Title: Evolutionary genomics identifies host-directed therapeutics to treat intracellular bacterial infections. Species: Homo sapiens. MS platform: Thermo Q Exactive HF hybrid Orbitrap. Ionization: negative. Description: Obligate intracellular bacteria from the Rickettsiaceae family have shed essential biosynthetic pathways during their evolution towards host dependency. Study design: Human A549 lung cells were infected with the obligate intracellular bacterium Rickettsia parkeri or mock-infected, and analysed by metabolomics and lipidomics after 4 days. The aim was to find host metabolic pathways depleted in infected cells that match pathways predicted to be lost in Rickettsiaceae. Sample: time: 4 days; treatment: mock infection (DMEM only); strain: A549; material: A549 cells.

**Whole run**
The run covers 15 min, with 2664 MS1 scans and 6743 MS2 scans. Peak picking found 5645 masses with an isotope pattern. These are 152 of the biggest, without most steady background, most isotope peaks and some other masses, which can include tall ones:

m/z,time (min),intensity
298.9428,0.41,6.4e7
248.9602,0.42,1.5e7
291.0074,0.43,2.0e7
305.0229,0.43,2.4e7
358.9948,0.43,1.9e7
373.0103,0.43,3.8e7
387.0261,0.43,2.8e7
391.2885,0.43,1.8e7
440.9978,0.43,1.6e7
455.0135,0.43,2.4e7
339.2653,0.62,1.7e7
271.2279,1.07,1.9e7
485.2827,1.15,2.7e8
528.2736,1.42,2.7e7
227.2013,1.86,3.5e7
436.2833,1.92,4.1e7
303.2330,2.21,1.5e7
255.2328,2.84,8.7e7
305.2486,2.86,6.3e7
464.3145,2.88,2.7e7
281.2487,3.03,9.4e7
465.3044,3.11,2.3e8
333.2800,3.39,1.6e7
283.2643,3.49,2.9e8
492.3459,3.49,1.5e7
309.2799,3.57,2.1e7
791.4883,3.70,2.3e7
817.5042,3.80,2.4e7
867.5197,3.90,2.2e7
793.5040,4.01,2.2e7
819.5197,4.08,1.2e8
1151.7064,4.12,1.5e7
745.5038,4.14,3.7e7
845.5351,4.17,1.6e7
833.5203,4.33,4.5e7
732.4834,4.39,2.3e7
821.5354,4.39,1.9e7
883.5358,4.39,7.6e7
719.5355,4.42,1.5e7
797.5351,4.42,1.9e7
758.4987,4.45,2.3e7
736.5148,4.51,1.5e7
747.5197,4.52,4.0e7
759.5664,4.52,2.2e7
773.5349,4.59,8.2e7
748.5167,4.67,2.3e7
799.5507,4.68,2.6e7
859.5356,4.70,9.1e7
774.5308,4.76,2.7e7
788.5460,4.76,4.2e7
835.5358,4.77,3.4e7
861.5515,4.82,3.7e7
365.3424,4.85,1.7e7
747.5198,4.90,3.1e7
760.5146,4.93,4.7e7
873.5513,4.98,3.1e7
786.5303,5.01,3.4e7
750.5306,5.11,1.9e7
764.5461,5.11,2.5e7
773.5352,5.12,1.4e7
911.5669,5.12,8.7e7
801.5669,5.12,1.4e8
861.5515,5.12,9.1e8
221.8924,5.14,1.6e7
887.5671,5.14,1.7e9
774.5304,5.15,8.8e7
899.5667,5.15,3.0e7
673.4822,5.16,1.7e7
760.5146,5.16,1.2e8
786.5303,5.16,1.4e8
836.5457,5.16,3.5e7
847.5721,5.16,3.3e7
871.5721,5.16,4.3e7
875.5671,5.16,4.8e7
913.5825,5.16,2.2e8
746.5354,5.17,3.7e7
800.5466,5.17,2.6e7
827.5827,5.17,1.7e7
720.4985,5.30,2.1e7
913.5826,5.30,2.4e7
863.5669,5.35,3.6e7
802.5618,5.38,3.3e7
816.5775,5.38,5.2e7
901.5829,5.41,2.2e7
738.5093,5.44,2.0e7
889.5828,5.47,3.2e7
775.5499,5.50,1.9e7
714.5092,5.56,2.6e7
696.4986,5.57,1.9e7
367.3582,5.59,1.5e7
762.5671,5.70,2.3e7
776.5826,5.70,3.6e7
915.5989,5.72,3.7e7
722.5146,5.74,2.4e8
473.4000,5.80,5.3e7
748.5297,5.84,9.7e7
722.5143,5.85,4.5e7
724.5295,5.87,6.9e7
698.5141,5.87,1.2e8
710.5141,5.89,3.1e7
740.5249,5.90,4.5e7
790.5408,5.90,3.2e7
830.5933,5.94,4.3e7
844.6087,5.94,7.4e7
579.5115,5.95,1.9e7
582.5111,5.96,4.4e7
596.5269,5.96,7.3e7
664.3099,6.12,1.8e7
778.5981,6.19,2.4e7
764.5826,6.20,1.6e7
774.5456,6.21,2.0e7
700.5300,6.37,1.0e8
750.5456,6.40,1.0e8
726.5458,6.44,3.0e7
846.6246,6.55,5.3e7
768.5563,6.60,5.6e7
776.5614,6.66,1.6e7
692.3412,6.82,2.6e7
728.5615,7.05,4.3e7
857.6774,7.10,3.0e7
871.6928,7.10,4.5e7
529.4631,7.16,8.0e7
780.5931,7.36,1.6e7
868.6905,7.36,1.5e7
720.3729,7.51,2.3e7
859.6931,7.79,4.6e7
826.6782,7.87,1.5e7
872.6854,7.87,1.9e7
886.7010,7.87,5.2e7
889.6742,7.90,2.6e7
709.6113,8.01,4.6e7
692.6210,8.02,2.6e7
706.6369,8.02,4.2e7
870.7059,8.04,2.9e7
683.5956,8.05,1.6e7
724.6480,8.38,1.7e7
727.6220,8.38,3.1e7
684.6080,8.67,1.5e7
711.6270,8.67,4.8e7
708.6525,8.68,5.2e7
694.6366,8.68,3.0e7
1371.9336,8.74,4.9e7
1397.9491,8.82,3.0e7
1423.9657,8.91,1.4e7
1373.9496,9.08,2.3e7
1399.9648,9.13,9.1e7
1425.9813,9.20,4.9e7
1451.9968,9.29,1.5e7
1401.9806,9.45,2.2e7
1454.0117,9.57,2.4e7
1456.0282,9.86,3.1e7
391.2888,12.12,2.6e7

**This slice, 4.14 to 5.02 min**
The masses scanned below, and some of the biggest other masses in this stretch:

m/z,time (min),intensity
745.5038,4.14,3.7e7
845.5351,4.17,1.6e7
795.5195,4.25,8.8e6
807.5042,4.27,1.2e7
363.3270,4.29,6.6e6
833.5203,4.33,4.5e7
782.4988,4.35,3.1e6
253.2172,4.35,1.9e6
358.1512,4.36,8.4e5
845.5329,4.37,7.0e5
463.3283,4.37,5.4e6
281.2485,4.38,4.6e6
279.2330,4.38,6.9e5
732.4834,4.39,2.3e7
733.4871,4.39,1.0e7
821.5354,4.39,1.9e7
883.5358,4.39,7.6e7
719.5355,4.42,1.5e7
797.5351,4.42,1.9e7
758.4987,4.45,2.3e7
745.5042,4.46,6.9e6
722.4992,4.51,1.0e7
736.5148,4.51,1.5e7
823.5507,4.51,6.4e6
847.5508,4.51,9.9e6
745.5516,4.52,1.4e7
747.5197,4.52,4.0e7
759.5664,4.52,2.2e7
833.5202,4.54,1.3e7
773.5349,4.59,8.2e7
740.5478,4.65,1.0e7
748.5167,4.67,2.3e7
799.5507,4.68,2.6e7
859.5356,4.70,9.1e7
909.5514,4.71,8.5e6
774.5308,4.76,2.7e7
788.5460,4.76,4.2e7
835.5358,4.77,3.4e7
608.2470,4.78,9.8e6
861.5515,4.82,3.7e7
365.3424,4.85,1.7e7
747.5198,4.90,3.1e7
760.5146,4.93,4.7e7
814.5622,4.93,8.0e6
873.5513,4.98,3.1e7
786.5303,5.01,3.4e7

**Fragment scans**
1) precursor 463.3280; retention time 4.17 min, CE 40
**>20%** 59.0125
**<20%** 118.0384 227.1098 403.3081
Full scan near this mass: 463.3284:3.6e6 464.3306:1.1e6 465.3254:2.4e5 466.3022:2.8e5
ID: Best ion formula, uncertain: C24H47O8-. This scan alone may not settle the call.

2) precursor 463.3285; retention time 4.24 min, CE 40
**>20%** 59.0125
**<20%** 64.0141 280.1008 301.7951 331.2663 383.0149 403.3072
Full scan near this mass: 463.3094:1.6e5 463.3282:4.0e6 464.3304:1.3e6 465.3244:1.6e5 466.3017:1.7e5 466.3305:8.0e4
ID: Best ion formula, uncertain: C24H47O8-. This scan alone may not settle the call.

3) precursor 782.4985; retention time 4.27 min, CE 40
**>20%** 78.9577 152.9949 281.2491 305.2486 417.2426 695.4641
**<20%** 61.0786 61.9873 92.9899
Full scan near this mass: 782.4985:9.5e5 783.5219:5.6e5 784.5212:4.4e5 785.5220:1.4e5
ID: Composition C42H73NO10P-; not identified further. (p = 0.98). Class: Glycerophospholipids.
Assigned peaks: m/z 152.9949 C3H6O5P-; m/z 281.2491 C18H33O2-; m/z 305.2486 C20H33O2-; m/z 417.2426 C28H33O3-; m/z 695.4641 C39H68O8P- (loss of C3H5NO2)

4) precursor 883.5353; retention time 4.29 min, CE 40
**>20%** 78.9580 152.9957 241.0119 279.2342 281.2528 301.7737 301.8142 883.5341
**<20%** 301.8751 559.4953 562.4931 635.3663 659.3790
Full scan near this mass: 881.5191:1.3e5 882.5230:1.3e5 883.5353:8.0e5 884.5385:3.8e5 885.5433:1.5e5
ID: Ion C47H80O13P-, likely [M-H]- of C47H81O13P; structure open.

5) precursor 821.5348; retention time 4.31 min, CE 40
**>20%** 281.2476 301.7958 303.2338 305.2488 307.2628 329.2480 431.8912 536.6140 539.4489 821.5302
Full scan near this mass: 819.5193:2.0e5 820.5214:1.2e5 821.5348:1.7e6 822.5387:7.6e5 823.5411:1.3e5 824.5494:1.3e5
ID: Best ion formula, uncertain: C46H78O10P-.
Assigned peaks: m/z 281.2476 C18H33O2-; m/z 305.2488 C20H33O2-; m/z 307.2628 C20H35O2-; m/z 329.2480 C22H33O2-; m/z 821.5302 precursor

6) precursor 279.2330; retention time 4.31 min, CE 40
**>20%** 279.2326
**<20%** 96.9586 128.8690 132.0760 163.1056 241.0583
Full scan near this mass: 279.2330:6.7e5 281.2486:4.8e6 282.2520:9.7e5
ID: Best ion formula, uncertain: C18H31O2-. This scan alone may not settle the call.

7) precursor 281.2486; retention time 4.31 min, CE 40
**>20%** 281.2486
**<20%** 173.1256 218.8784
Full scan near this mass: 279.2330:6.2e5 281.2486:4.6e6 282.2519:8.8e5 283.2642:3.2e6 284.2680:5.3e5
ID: Best ion formula, uncertain: C18H33O2-. This scan alone may not settle the call.

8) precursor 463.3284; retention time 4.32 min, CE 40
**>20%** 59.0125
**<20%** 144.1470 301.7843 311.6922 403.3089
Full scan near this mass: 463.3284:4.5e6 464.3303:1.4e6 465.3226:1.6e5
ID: Best ion formula, uncertain: C24H47O8-. This scan alone may not settle the call.

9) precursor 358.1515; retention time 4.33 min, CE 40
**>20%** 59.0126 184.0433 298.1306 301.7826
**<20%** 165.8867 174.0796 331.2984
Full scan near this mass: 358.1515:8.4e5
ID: Best ion formula, uncertain: C16H24NO8-. Much of the strong signal is not assigned to this ion.

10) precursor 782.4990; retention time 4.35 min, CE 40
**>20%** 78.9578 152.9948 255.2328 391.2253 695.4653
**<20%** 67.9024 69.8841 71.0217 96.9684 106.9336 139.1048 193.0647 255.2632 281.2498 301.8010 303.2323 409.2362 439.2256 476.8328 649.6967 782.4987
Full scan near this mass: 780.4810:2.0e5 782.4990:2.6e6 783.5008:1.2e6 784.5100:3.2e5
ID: Fragments are those of a phosphatidylserine. Mass fits PS 16:0_20:4, C42H74NO10P, as [M-H]-. Chain lengths come from the fragments; sn-positions and double-bond positions are open.
Assigned peaks: m/z 152.9948 C3H6O5P-; m/z 193.0647 C14H9O-; m/z 255.2328 C16H31O2-; m/z 303.2323 C20H31O2-; m/z 391.2253 C19H36O6P-; m/z 409.2362 C19H38O7P-; m/z 439.2256 C23H36O6P-; m/z 695.4653 C39H68O8P- (loss of C3H5NO2); m/z 782.4987 precursor

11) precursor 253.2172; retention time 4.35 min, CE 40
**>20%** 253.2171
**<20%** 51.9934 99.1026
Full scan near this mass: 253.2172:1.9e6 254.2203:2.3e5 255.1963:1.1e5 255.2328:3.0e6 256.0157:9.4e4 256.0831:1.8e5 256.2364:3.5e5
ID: Best ion formula, uncertain: C16H29O2-. This scan alone may not settle the call.

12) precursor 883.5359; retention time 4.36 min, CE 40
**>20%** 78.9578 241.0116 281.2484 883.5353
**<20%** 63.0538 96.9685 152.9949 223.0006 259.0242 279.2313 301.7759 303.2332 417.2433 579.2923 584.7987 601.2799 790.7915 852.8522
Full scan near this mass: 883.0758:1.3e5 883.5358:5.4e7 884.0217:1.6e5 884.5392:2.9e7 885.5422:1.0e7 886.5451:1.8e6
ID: [M-H]- of PI 18:1_20:4, C47H81O13P (rule-based lipid annotation).
Assigned peaks: m/z 96.9685 H2O4P-; m/z 152.9949 C3H6O5P-; m/z 223.0006 C6H8O7P-; m/z 241.0116 C6H10O8P-; m/z 281.2484 C18H33O2-; m/z 303.2332 C20H31O2-; m/z 417.2433 C28H33O3-; m/z 579.2923 C27H48O11P-; m/z 883.5353 precursor

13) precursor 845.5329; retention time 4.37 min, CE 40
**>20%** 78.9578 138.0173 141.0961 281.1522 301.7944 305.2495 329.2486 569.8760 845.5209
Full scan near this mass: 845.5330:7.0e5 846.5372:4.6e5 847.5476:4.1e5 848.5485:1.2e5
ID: Best ion formula, uncertain: C48H78O10P-. This scan alone may not settle the call.

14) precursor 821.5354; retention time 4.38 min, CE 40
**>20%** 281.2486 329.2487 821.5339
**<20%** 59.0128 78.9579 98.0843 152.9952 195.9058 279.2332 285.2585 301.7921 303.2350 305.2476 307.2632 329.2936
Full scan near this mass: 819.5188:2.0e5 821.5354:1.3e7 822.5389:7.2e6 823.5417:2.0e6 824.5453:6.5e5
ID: Fragments are those of a phosphatidylglycerol (or its isomer BMP). Mass fits PG 18:1_22:5, C46H79O10P, as [M-H]-.
Assigned peaks: m/z 78.9579 O3P-; m/z 152.9952 C3H6O5P-; m/z 281.2486 C18H33O2-; m/z 285.2585 C21H33-; m/z 329.2487 C22H33O2-; m/z 821.5339 precursor

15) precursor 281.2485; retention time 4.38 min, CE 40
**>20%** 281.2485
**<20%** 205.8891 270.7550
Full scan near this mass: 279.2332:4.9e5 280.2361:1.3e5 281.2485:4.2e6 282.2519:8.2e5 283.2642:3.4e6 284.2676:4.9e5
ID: Best ion formula, uncertain: C18H33O2-. This scan alone may not settle the call.

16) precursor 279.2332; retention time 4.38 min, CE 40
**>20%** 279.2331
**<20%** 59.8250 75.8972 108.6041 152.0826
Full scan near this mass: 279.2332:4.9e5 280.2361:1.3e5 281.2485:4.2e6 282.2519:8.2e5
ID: Composition C18H31O2-; not identified further. This scan alone may not settle the call.

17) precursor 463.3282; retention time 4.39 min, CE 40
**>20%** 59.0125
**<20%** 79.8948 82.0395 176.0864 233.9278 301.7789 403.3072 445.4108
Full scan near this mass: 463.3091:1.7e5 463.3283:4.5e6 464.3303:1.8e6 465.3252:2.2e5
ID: Best ion formula, uncertain: C24H47O8-. This scan alone may not settle the call.

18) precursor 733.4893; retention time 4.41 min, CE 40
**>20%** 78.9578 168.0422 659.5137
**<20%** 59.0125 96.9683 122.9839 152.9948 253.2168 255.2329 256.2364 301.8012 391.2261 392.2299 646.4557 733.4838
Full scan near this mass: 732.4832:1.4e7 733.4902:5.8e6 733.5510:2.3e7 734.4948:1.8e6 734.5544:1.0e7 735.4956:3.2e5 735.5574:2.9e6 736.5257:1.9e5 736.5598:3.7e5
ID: Best ion formula, uncertain: C38H71NO10P-. The selected precursor is its M+1 isotope peak. The spectrum may be mixed.

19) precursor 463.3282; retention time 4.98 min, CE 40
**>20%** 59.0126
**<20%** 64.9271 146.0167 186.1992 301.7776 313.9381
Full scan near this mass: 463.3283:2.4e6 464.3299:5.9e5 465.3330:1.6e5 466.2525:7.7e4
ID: Best ion formula, uncertain: C24H47O8-.

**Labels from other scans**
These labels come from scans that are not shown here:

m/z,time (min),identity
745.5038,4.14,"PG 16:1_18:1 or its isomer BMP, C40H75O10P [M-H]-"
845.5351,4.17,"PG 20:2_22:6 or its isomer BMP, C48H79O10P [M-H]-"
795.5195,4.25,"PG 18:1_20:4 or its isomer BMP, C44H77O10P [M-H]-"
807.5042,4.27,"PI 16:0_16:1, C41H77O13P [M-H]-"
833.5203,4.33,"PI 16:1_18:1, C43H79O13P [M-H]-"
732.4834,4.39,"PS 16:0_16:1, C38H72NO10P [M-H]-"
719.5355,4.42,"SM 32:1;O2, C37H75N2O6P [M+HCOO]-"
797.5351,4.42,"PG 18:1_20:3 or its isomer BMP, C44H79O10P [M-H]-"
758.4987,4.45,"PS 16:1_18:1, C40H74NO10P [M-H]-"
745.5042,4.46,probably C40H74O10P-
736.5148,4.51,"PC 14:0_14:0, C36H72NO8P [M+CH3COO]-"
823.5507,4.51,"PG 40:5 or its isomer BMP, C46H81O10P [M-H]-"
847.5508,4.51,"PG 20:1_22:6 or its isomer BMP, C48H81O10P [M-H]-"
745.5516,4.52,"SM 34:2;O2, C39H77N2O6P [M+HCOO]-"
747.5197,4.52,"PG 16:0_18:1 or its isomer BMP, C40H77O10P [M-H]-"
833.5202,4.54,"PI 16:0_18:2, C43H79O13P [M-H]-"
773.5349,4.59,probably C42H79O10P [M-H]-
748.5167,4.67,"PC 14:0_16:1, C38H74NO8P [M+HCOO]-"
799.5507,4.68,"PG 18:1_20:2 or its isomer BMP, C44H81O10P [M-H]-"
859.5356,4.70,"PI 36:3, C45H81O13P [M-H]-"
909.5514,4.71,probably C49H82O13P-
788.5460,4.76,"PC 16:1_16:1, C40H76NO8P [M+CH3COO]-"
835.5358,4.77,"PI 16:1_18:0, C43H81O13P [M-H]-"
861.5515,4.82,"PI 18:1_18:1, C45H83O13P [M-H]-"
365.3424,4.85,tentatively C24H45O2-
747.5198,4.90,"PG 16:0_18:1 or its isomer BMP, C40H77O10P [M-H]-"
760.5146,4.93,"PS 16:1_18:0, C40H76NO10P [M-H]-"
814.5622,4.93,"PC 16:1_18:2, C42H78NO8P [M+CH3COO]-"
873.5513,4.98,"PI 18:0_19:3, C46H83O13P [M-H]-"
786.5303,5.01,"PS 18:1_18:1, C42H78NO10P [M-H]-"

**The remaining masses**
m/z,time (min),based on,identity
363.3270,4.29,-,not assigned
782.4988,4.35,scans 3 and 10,"PS 16:0_20:4, C42H74NO10P [M-H]-"
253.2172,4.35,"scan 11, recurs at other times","tentatively C16H29O2- (perhaps background, or a peak's tail)"
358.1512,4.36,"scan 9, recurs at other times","tentatively C16H24NO8- (the spectrum may be mixed) (perhaps background, or a peak's tail)"
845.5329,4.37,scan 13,tentatively C48H78O10P-
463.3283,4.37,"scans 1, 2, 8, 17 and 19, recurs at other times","tentatively C24H47O8- (perhaps background, or a peak's tail)"
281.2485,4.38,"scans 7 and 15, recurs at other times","tentatively C18H33O2- (perhaps background, or a peak's tail)"
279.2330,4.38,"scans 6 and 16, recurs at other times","tentatively C18H31O2- (perhaps background, or a peak's tail)"
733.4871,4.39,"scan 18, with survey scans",probably an isotope peak of 732.4834
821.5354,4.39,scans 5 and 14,"PG 18:1_22:5 or its isomer BMP, C46H79O10P [M-H]-"
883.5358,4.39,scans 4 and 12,"PI 18:1_20:4, C47H81O13P [M-H]-"
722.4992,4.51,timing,probably [M+HCOO]- of the molecule that gives 736.5148 (PC 14:0_14:0)
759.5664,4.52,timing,probably [M+CH3COO]- of the molecule that gives 745.5516 (SM 34:2;O2)
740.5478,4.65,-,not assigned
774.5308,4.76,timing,probably [M+HCOO]- of the molecule that gives 788.5460 (PC 16:1_16:1)
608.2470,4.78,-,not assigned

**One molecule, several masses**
- At 4.51 min, 2 masses probably come from one molecule, PC 14:0_14:0 (C36H72NO8P): 736.5148 [M+CH3COO]- and 722.4992 [M+HCOO]-.
- At 4.52 min, 2 masses probably come from one molecule, SM 34:2;O2 (C39H77N2O6P): 745.5516 [M+HCOO]- and 759.5664 [M+CH3COO]-.
- At 4.76 min, 2 masses probably come from one molecule, PC 16:1_16:1 (C40H76NO8P): 788.5460 [M+CH3COO]- and 774.5308 [M+HCOO]-.